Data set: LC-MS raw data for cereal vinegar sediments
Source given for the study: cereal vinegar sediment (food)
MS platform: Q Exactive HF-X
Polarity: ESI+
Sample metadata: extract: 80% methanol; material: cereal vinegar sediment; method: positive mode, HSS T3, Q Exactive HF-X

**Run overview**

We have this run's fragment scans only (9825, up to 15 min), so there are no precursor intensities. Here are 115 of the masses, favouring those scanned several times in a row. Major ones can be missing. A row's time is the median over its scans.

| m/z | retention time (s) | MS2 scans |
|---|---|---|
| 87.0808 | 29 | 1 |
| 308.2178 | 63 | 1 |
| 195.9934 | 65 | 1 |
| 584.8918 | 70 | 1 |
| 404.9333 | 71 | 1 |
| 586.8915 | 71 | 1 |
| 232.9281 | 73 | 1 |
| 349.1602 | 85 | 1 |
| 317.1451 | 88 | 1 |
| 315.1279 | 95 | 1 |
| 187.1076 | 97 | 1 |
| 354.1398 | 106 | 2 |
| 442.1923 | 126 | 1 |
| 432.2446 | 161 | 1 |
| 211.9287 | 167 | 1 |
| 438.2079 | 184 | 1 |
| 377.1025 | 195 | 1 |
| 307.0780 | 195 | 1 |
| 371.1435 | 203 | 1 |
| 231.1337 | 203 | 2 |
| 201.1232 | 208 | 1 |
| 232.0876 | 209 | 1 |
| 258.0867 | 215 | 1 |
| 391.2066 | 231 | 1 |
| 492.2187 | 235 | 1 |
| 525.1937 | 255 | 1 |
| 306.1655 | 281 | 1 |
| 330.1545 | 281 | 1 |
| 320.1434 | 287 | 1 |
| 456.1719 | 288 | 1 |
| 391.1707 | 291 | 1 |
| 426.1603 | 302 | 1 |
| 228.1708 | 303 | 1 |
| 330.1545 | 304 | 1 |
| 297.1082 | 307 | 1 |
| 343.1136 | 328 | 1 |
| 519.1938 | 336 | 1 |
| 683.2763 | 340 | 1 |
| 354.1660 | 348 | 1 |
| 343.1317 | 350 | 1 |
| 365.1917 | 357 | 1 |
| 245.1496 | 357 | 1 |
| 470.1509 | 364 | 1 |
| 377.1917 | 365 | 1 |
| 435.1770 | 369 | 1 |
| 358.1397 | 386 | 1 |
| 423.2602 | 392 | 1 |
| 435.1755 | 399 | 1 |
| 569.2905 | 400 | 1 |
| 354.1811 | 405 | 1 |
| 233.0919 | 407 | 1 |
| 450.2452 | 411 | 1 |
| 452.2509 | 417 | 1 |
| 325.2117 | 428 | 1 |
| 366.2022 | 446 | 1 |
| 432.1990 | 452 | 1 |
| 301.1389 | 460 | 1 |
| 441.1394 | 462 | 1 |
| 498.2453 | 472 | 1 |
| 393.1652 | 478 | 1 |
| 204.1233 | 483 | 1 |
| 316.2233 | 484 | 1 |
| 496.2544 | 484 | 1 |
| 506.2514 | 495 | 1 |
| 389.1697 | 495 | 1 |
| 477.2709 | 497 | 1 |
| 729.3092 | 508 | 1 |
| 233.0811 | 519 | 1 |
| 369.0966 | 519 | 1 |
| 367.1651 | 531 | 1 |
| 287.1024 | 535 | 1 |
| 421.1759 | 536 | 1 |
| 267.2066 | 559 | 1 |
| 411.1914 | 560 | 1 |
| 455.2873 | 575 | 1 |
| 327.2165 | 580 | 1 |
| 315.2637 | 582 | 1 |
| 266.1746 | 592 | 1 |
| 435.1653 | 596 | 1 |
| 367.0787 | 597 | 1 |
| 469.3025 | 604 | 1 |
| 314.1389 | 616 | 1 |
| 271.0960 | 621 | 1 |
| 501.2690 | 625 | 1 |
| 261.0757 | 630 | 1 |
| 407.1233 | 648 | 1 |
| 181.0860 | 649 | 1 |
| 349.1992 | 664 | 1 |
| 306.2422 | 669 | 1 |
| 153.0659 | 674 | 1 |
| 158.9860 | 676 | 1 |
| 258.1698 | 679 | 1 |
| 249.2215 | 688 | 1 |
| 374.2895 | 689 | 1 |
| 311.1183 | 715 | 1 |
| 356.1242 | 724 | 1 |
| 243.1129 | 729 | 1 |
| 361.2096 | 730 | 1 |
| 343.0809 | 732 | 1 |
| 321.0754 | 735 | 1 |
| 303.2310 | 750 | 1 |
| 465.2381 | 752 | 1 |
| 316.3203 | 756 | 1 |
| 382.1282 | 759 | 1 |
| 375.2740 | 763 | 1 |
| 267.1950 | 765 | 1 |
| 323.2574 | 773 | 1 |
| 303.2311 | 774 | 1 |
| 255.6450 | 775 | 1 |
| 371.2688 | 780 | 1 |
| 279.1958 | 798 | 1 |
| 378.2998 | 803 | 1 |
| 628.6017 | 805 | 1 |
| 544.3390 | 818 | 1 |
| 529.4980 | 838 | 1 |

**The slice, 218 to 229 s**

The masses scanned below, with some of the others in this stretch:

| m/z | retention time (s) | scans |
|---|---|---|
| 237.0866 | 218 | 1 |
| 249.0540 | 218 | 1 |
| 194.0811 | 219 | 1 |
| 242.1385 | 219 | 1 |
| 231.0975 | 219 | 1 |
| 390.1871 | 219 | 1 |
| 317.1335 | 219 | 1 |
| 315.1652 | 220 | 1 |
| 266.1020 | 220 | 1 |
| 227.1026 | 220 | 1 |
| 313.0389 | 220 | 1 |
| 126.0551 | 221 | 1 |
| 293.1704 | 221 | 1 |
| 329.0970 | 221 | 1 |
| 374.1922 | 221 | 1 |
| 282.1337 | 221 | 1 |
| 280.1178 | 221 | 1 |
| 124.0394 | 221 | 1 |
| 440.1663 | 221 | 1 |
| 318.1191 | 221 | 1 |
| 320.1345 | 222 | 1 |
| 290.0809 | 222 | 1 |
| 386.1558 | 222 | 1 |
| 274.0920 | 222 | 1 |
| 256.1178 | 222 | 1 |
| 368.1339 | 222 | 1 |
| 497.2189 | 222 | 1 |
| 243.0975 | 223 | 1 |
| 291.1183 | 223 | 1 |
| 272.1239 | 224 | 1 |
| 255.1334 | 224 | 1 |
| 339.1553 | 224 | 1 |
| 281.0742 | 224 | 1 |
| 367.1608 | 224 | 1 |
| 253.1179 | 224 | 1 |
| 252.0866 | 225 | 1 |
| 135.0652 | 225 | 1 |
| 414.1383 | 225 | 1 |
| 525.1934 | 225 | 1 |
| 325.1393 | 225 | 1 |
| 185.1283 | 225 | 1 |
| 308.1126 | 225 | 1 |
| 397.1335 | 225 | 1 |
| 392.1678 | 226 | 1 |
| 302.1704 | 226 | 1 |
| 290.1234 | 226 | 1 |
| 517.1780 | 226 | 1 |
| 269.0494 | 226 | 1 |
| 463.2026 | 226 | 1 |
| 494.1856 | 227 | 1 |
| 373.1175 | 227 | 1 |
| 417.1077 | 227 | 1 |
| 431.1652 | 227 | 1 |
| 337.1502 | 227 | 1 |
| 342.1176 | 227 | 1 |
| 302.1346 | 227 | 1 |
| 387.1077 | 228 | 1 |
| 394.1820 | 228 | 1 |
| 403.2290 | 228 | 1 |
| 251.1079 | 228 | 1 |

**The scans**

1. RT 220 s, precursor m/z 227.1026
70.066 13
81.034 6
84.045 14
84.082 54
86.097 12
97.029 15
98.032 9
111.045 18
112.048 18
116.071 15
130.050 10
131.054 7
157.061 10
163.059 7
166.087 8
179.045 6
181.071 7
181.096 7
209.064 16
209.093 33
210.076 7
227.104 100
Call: Ion formula C10H15N2O4+; adduct and structure open. (p = 1.00). Likely class: Carboxylic acids and derivatives.
Peaks:
70.066 C4H8N+
81.034 C5H5O+
84.045 C4H6NO+
84.082 C5H10N+
86.097 C5H12N+
97.029 C5H5O2+
111.045 C6H7O2+
116.071 C5H10NO2+
130.050 C5H8NO3+ (loss of C5H7NO)
157.061 C6H9N2O3+ (loss of C4H6O)
166.087 C9H12NO2+ (loss of CH3NO2)
179.045 C8H7N2O3+
209.093 C10H13N2O3+ (loss of H2O)
227.104 C10H15N2O4+ precursor

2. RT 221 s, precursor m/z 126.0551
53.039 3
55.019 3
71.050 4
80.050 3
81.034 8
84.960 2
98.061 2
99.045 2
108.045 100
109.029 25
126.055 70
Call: Ion formula C6H8NO2+; adduct and structure open. (p = 0.99).
Peaks:
81.034 C5H5O+ (loss of CH3NO)
108.045 C6H6NO+ (loss of H2O)
109.029 C6H5O2+ (loss of NH3)
126.055 C6H8NO2+ precursor

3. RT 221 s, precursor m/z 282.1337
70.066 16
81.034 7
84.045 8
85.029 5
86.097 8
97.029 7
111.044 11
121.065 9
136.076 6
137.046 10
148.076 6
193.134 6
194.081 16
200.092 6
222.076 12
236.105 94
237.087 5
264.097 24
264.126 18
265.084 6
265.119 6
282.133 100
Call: Tentative composition C14H20NO5+. (p = 0.84).
Peaks:
70.066 C4H8N+
81.034 C5H5O+
84.045 C4H6NO+
85.029 C4H5O2+
86.097 C5H12N+
97.029 C5H5O2+
111.044 C6H7O2+
121.065 C8H9O+
136.076 C8H10NO+
137.046 C4H9O5+
148.076 C9H10NO+
194.081 C10H12NO3+ (loss of C4H8O2)
200.092 C9H14NO4+ (loss of C5H6O)
236.105 C13H16O4+•
282.133 C14H20NO5+ precursor

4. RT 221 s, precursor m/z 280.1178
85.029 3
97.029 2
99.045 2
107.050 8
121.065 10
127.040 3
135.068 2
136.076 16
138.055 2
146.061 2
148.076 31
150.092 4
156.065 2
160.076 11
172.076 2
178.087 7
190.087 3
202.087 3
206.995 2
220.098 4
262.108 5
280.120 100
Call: Ion formula C14H18NO5+; adduct and structure open. (p = 1.00).
Peaks:
85.029 C4H5O2+
97.029 C5H5O2+
99.045 C5H7O2+
107.050 C7H7O+
121.065 C8H9O+
127.040 C6H7O3+
136.076 C8H10NO+
138.055 C7H8NO2+
146.061 C9H8NO+
148.076 C9H10NO+
150.092 C9H12NO+
156.065 C7H10NO3+
160.076 C10H10NO+
172.076 C11H10NO+
178.087 C10H12NO2+
190.087 C11H12NO2+ (loss of C3H6O3)
202.087 C12H12NO2+ (loss of C2H6O3)
220.098 C12H14NO3+ (loss of C2H4O2)
262.108 C14H16NO4+ (loss of H2O)
280.120 C14H18NO5+ precursor

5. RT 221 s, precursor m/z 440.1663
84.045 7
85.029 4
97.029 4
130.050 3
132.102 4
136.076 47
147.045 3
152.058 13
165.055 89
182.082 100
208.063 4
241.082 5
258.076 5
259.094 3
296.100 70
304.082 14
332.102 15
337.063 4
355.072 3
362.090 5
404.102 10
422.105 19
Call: Likely formula C19H25N3O9 ([M+H]+, ion C19H26N3O9+). (p = 0.72).
Peaks:
84.045 C4H6NO+
85.029 C4H5O2+
97.029 C5H5O2+
136.076 C8H10NO+
152.058 C7H8N2O2+•
165.055 C9H9O3+
182.082 C9H12NO3+
258.076 C14H12NO4+
304.082 C15H14NO6+
332.102 C16H16N2O6+•
362.090 C17H16NO8+

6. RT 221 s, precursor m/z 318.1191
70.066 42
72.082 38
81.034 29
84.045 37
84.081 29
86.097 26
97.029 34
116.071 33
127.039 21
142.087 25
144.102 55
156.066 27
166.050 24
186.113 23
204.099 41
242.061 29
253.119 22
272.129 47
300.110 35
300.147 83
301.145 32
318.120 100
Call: Tentative composition C13H20NO8+. This ion alone may not settle the call. (p = 0.78).
Peaks:
70.066 C4H8N+
72.082 C4H10N+
81.034 C5H5O+
84.045 C4H6NO+
84.081 C5H10N+
86.097 C5H12N+
97.029 C5H5O2+
116.071 C5H10NO2+
127.039 C6H7O3+
142.087 C7H12NO2+
144.102 C7H14NO2+
156.066 C7H10NO3+
166.050 C8H8NO3+
186.113 C9H16NO3+
300.110 C13H18NO7+ (loss of H2O)
318.120 C13H20NO8+ precursor

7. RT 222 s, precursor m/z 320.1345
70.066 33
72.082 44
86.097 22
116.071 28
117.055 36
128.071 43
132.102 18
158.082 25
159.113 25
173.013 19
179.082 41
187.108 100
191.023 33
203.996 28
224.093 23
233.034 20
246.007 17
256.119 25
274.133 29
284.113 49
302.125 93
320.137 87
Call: Tentative composition C13H22NO8+. A better scan would help confirm this. (p = 0.74).
Peaks:
70.066 C4H8N+
72.082 C4H10N+
86.097 C5H12N+
116.071 C5H10NO2+
117.055 C5H9O3+
128.071 C6H10NO2+
132.102 C6H14NO2+
158.082 C7H12NO3+
224.093 C11H14NO4+
256.119 C12H18NO5+ (loss of CH2O2 + H2O)
284.113 C13H18NO6+ (loss of 2 H2O)
302.125 C13H20NO7+ (loss of H2O)
320.137 C13H22NO8+ precursor

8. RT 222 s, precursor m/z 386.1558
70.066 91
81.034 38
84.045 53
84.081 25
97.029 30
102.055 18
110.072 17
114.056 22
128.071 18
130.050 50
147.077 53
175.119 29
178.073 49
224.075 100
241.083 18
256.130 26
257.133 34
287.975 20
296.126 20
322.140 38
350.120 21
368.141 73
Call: Losses from the precursor: CH2O2 + H2O to 322.140. Small ions: 147.077 C5H11N2O3+, 130.050 C5H8NO3+, 128.071 C6H10NO2+, 114.056 C5H8NO2+, 110.072 C5H8N3+, 102.055 C4H8NO2+, 97.029 C5H5O2+, 84.081 C5H10N+, 84.045 C4H6NO+, 81.034 C5H5O+, 70.066 C4H8N+.

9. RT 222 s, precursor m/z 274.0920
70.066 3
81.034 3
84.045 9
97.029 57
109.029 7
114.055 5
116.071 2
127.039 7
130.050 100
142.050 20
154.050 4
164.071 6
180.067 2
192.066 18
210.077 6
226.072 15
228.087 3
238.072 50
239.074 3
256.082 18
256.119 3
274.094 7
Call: Ion formula C11H16NO7+; adduct and structure open. (p = 0.99). Likely class: Carboxylic acids and derivatives.
Ranked candidates for C11H17NO8 [M+H-H2O]+:
N-Fructosyl pyroglutamate, O=C(O)C1CCC(=O)N1CC1(O)OC(CO)C(O)C1O: 12%
O=C(O)C1CCC(=O)N1CC1(O)OCC(O)C(O)C1O: 7%
O=C(CN1C(=O)CCC1C(=O)O)C(O)C(O)C(O)CO: 4%
other: 77%
Peaks:
84.045 C4H6NO+
97.029 C5H5O2+
109.029 C6H5O2+
114.055 C5H8NO2+
127.039 C6H7O3+
130.050 C5H8NO3+
142.050 C6H8NO3+
154.050 C7H8NO3+
164.071 C9H10NO2+
192.066 C10H10NO3+
210.077 C10H12NO4+ (loss of CH2O2 + H2O)
226.072 C10H12NO5+ (loss of CH4O2)
238.072 C11H12NO5+ (loss of 2 H2O)
256.082 C11H14NO6+ (loss of H2O)
274.094 C11H16NO7+ precursor

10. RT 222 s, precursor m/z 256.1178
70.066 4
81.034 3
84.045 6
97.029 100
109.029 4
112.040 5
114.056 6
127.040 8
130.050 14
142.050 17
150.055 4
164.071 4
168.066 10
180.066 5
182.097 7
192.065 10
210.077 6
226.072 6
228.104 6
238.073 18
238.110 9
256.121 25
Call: Ion formula C12H18NO5+; adduct and structure open. (p = 0.98).
Peaks:
70.066 C4H8N+
84.045 C4H6NO+
97.029 C5H5O2+
112.040 C5H6NO2+
114.056 C5H8NO2+
127.040 C6H7O3+
130.050 C5H8NO3+
142.050 C6H8NO3+
164.071 C9H10NO2+ (loss of C3H8O3)
168.066 C8H10NO3+ (loss of C4H8O2)
180.066 C9H10NO3+ (loss of C3H8O2)
210.077 C10H12NO4+ (loss of C2H6O)
226.072 C10H12NO5+ (loss of C2H6)
256.121 C12H18NO5+ precursor

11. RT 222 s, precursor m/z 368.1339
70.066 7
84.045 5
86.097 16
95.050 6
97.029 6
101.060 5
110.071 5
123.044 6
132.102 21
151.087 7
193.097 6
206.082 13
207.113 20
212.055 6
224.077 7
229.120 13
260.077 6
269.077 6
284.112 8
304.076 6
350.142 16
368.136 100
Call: Losses from the precursor: C6H10O5 to 206.082. Small ions: 123.044 C7H7O2+, 110.071 C5H8N3+, 101.060 C5H9O2+, 97.029 C5H5O2+, 95.050 C6H7O+, 86.097 C5H12N+, 84.045 C4H6NO+, 70.066 C4H8N+.

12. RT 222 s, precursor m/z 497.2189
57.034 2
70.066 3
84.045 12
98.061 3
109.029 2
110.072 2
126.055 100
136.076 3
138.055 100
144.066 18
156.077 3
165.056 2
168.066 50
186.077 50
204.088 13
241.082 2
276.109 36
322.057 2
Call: Small ions: 168.066 C8H10NO3+, 144.066 C6H10NO3+, 138.055 C7H8NO2+, 126.055 C6H8NO2+, 84.045 C4H6NO+.

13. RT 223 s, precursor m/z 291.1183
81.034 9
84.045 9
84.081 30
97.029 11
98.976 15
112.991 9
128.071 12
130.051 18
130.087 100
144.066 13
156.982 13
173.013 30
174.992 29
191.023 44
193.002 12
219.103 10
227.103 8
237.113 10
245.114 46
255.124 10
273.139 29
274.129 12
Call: Likely formula C11H18N2O7 ([M+H]+, ion C11H19N2O7+). (p = 0.79).
Peaks:
81.034 C5H5O+
84.045 C4H6NO+
84.081 C5H10N+
97.029 C5H5O2+
128.071 C6H10NO2+
130.051 C5H8NO3+
130.087 C6H12NO2+
144.066 C6H10NO3+
191.023 C9H5NO4+•
227.103 C10H15N2O4+ (loss of CH2O2 + H2O)
245.114 C10H17N2O5+ (loss of CH2O2)

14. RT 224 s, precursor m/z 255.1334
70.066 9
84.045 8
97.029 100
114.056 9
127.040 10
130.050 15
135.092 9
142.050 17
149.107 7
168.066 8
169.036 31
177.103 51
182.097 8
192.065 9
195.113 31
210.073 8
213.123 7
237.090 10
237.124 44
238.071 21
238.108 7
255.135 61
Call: Ion formula C12H19N2O4+; adduct and structure open. (p = 0.97).
Peaks:
70.066 C4H8N+
84.045 C4H6NO+
97.029 C5H5O2+
114.056 C5H8NO2+
127.040 C6H7O3+
130.050 C5H8NO3+
135.092 C8H11N2+
142.050 C6H8NO3+
149.107 C9H13N2+
168.066 C8H10NO3+ (loss of C4H9NO)
177.103 C10H13N2O+ (loss of C2H6O3)
195.113 C10H15N2O2+ (loss of C2H4O2)
237.124 C12H17N2O3+ (loss of H2O)
238.108 C12H16NO4+ (loss of NH3)
255.135 C12H19N2O4+ precursor

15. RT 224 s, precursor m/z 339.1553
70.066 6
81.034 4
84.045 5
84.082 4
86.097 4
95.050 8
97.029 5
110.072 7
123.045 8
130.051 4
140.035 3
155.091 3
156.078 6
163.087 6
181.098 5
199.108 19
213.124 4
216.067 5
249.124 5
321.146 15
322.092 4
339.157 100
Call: Tentative composition C16H23N2O6+. This ion alone may not settle the call. (p = 0.56).
Peaks:
70.066 C4H8N+
81.034 C5H5O+
84.045 C4H6NO+
84.082 C5H10N+
86.097 C5H12N+
95.050 C6H7O+
97.029 C5H5O2+
123.045 C7H7O2+
130.051 C5H8NO3+
140.035 C6H6NO3+
163.087 C9H11N2O+
181.098 C9H13N2O2+
199.108 C9H15N2O3+
213.124 C10H17N2O3+
249.124 C13H17N2O3+ (loss of C3H6O3)
321.146 C16H21N2O5+ (loss of H2O)
339.157 C16H23N2O6+ precursor

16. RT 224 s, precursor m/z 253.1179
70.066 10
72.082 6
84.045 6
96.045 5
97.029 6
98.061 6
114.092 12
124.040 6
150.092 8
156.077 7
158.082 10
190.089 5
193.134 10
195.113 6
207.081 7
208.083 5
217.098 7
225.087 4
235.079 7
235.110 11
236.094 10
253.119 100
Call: Ion formula C12H17N2O4+; adduct and structure open. (p = 0.98).
Peaks:
70.066 C4H8N+
72.082 C4H10N+
84.045 C4H6NO+
96.045 C5H6NO+
97.029 C5H5O2+
98.061 C5H8NO+
114.092 C6H12NO+
124.040 C6H6NO2+
150.092 C9H12NO+
158.082 C7H12NO3+ (loss of C5H5NO)
195.113 C10H15N2O2+ (loss of C2H2O2)
217.098 C12H13N2O2+ (loss of 2 H2O)
235.110 C12H15N2O3+ (loss of H2O)
236.094 C12H14NO4+ (loss of NH3)
253.119 C12H17N2O4+ precursor

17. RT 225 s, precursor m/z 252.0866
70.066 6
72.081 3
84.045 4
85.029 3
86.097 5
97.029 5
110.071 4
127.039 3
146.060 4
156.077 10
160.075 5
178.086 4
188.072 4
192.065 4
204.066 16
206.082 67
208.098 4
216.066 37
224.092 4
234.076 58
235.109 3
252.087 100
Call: Ion formula C12H14NO5+; adduct and structure open. (p = 1.00).
Peaks:
70.066 C4H8N+
72.081 C4H10N+
84.045 C4H6NO+
85.029 C4H5O2+
97.029 C5H5O2+
127.039 C6H7O3+
146.060 C9H8NO+
178.086 C10H12NO2+ (loss of C2H2O3)
188.072 C11H10NO2+ (loss of CH2O2 + H2O)
204.066 C11H10NO3+ (loss of CH4O2)
206.082 C11H12NO3+ (loss of CH2O2)
208.098 C11H14NO3+ (loss of CO2)
216.066 C12H10NO3+ (loss of 2 H2O)
224.092 C11H14NO4+ (loss of CO)
234.076 C12H12NO4+ (loss of H2O)
252.087 C12H14NO5+ precursor

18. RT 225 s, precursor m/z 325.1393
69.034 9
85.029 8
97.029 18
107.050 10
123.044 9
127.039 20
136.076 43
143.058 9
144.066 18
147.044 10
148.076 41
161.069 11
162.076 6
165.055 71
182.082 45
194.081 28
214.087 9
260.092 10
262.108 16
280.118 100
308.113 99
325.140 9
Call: Ion formula C15H21N2O6+; adduct and structure open. (p = 0.99). Likely class: Carboxylic acids and derivatives.
Peaks:
69.034 C4H5O+
85.029 C4H5O2+
97.029 C5H5O2+
107.050 C7H7O+
123.044 C7H7O2+
127.039 C6H7O3+
136.076 C8H10NO+
144.066 C6H10NO3+
147.044 C9H7O2+
148.076 C9H10NO+
162.076 C6H12NO4+
165.055 C9H9O3+
182.082 C9H12NO3+
194.081 C10H12NO3+
214.087 C13H12NO2+
260.092 C14H14NO4+
262.108 C14H16NO4+ (loss of CH5NO2)
280.118 C14H18NO5+ (loss of CH3NO)
308.113 C15H18NO6+ (loss of NH3)
325.140 C15H21N2O6+ precursor

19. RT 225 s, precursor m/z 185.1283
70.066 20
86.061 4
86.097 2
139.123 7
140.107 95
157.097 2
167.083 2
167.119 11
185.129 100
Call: Ion formula C9H17N2O2+; adduct and structure open. (p = 1.00).
Peaks:
70.066 C4H8N+
139.123 C8H15N2+ (loss of CH2O2)
140.107 C8H14NO+ (loss of CH3NO)
167.119 C9H15N2O+ (loss of H2O)
185.129 C9H17N2O2+ precursor

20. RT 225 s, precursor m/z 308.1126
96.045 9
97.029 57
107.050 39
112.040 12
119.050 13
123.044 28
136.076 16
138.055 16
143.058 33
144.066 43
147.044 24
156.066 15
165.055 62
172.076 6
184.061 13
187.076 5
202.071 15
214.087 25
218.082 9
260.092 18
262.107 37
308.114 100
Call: Ion formula C15H18NO6+; adduct and structure open. (p = 1.00). Likely class: Carboxylic acids and derivatives.
Peaks:
96.045 C5H6NO+
97.029 C5H5O2+
107.050 C7H7O+
112.040 C5H6NO2+
119.050 C8H7O+
123.044 C7H7O2+
136.076 C8H10NO+
138.055 C7H8NO2+
144.066 C6H10NO3+
147.044 C9H7O2+
156.066 C7H10NO3+
165.055 C9H9O3+
172.076 C11H10NO+
184.061 C8H10NO4+
187.076 C12H11O2+
202.071 C8H12NO5+
214.087 C13H12NO2+ (loss of C2H6O4)
218.082 C12H12NO3+ (loss of C3H6O3)
260.092 C14H14NO4+ (loss of CH4O2)
308.114 C15H18NO6+ precursor

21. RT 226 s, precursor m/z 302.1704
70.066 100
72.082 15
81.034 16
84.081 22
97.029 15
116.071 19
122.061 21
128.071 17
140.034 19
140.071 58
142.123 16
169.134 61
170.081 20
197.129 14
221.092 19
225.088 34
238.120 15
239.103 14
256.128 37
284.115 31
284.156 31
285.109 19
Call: Likely formula C13H23N3O5 ([M+H]+, ion C13H24N3O5+). (p = 0.97).
Peaks:
70.066 C4H8N+
72.082 C4H10N+
81.034 C5H5O+
84.081 C5H10N+
97.029 C5H5O2+
116.071 C5H10NO2+
122.061 C7H8NO+
128.071 C6H10NO2+
140.034 C6H6NO3+
140.071 C7H10NO2+
142.123 C8H16NO+
169.134 C9H17N2O+
170.081 C8H12NO3+
197.129 C10H17N2O2+
221.092 C11H13N2O3+
225.088 C10H13N2O4+
238.120 C11H16N3O3+
239.103 C11H15N2O4+

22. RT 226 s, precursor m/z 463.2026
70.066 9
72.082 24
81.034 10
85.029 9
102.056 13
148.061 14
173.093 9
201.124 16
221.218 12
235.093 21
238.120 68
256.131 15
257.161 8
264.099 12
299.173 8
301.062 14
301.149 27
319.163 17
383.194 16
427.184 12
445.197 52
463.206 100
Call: Ranked ion formulas (unconfirmed): C18H31N4O10+ 0.10. Losses from the precursor: 2 H2O to 427.184. Small ions: 173.093 C7H13N2O3+, 102.056 C4H8NO2+, 85.029 C4H5O2+, 81.034 C5H5O+, 72.082 C4H10N+.

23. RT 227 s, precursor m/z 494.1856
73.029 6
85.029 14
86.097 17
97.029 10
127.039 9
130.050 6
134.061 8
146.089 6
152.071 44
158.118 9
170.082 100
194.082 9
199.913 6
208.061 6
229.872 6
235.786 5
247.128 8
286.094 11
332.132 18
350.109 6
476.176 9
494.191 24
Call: Ion formula C20H32NO13+; adduct and structure open. (p = 1.00).
Peaks:
73.029 C3H5O2+
85.029 C4H5O2+
86.097 C5H12N+
97.029 C5H5O2+
127.039 C6H7O3+
130.050 C5H8NO3+
134.061 C8H8NO+
152.071 C8H10NO2+
158.118 C8H16NO2+
170.082 C8H12NO3+
194.082 C10H12NO3+
208.061 C10H10NO4+
286.094 C12H16NO7+
350.109 C13H20NO10+
494.191 C20H32NO13+ precursor

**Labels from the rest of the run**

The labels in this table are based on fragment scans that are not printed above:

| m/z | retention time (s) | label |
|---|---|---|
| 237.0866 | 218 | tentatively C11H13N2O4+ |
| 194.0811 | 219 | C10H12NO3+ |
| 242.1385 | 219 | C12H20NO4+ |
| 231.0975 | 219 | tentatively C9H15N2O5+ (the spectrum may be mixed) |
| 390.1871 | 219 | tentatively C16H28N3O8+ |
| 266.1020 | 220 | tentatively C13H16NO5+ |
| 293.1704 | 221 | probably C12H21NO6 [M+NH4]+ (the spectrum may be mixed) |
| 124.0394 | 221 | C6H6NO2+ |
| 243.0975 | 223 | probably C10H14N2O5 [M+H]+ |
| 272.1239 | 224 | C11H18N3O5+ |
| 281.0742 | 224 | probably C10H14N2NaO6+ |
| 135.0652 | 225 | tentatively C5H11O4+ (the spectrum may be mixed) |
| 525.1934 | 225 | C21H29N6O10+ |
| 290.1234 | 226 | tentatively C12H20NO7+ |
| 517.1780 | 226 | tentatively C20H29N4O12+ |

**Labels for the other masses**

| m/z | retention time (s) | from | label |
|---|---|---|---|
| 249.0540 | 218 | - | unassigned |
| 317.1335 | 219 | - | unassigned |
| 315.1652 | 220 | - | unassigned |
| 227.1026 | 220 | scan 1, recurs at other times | C10H15N2O4+ (perhaps background, or a peak's tail) |
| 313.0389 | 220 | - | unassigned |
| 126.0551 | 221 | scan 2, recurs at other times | C6H8NO2+ (perhaps background, or a peak's tail) |
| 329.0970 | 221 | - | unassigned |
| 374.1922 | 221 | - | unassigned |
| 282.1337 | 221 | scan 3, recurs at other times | tentatively C14H20NO5+ (perhaps background, or a peak's tail) |
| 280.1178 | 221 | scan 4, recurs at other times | C14H18NO5+ (perhaps background, or a peak's tail) |
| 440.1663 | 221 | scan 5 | probably C19H25N3O9 [M+H]+ |
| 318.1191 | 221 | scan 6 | tentatively C13H20NO8+ |
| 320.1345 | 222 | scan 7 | tentatively C13H22NO8+ |
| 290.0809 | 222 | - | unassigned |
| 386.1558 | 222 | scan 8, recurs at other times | unassigned (perhaps background, or a peak's tail) |
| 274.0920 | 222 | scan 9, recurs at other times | C11H16NO7+ (perhaps background, or a peak's tail) |
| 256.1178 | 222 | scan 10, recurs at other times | C12H18NO5+ (perhaps background, or a peak's tail) |
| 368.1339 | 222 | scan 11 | unassigned |
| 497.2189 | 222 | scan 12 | unassigned |
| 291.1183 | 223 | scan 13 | probably C11H18N2O7 [M+H]+ |
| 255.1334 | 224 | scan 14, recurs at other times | C12H19N2O4+ (perhaps background, or a peak's tail) |
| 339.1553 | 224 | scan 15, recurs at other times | tentatively C16H23N2O6+ (perhaps background, or a peak's tail) |
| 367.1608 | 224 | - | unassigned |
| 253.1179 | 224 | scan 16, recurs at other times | C12H17N2O4+ (perhaps background, or a peak's tail) |
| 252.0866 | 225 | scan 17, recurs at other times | C12H14NO5+ (perhaps background, or a peak's tail) |
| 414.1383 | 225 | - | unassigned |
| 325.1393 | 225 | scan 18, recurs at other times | C15H21N2O6+ (perhaps background, or a peak's tail) |
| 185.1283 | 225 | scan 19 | C9H17N2O2+ |
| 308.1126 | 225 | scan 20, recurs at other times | C15H18NO6+ (perhaps background, or a peak's tail) |
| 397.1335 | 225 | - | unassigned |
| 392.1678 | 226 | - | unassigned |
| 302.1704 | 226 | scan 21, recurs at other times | probably C13H23N3O5 [M+H]+ (perhaps background, or a peak's tail) |
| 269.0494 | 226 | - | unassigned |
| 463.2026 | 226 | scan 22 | unassigned |
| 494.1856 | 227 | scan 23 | C20H32NO13+ |
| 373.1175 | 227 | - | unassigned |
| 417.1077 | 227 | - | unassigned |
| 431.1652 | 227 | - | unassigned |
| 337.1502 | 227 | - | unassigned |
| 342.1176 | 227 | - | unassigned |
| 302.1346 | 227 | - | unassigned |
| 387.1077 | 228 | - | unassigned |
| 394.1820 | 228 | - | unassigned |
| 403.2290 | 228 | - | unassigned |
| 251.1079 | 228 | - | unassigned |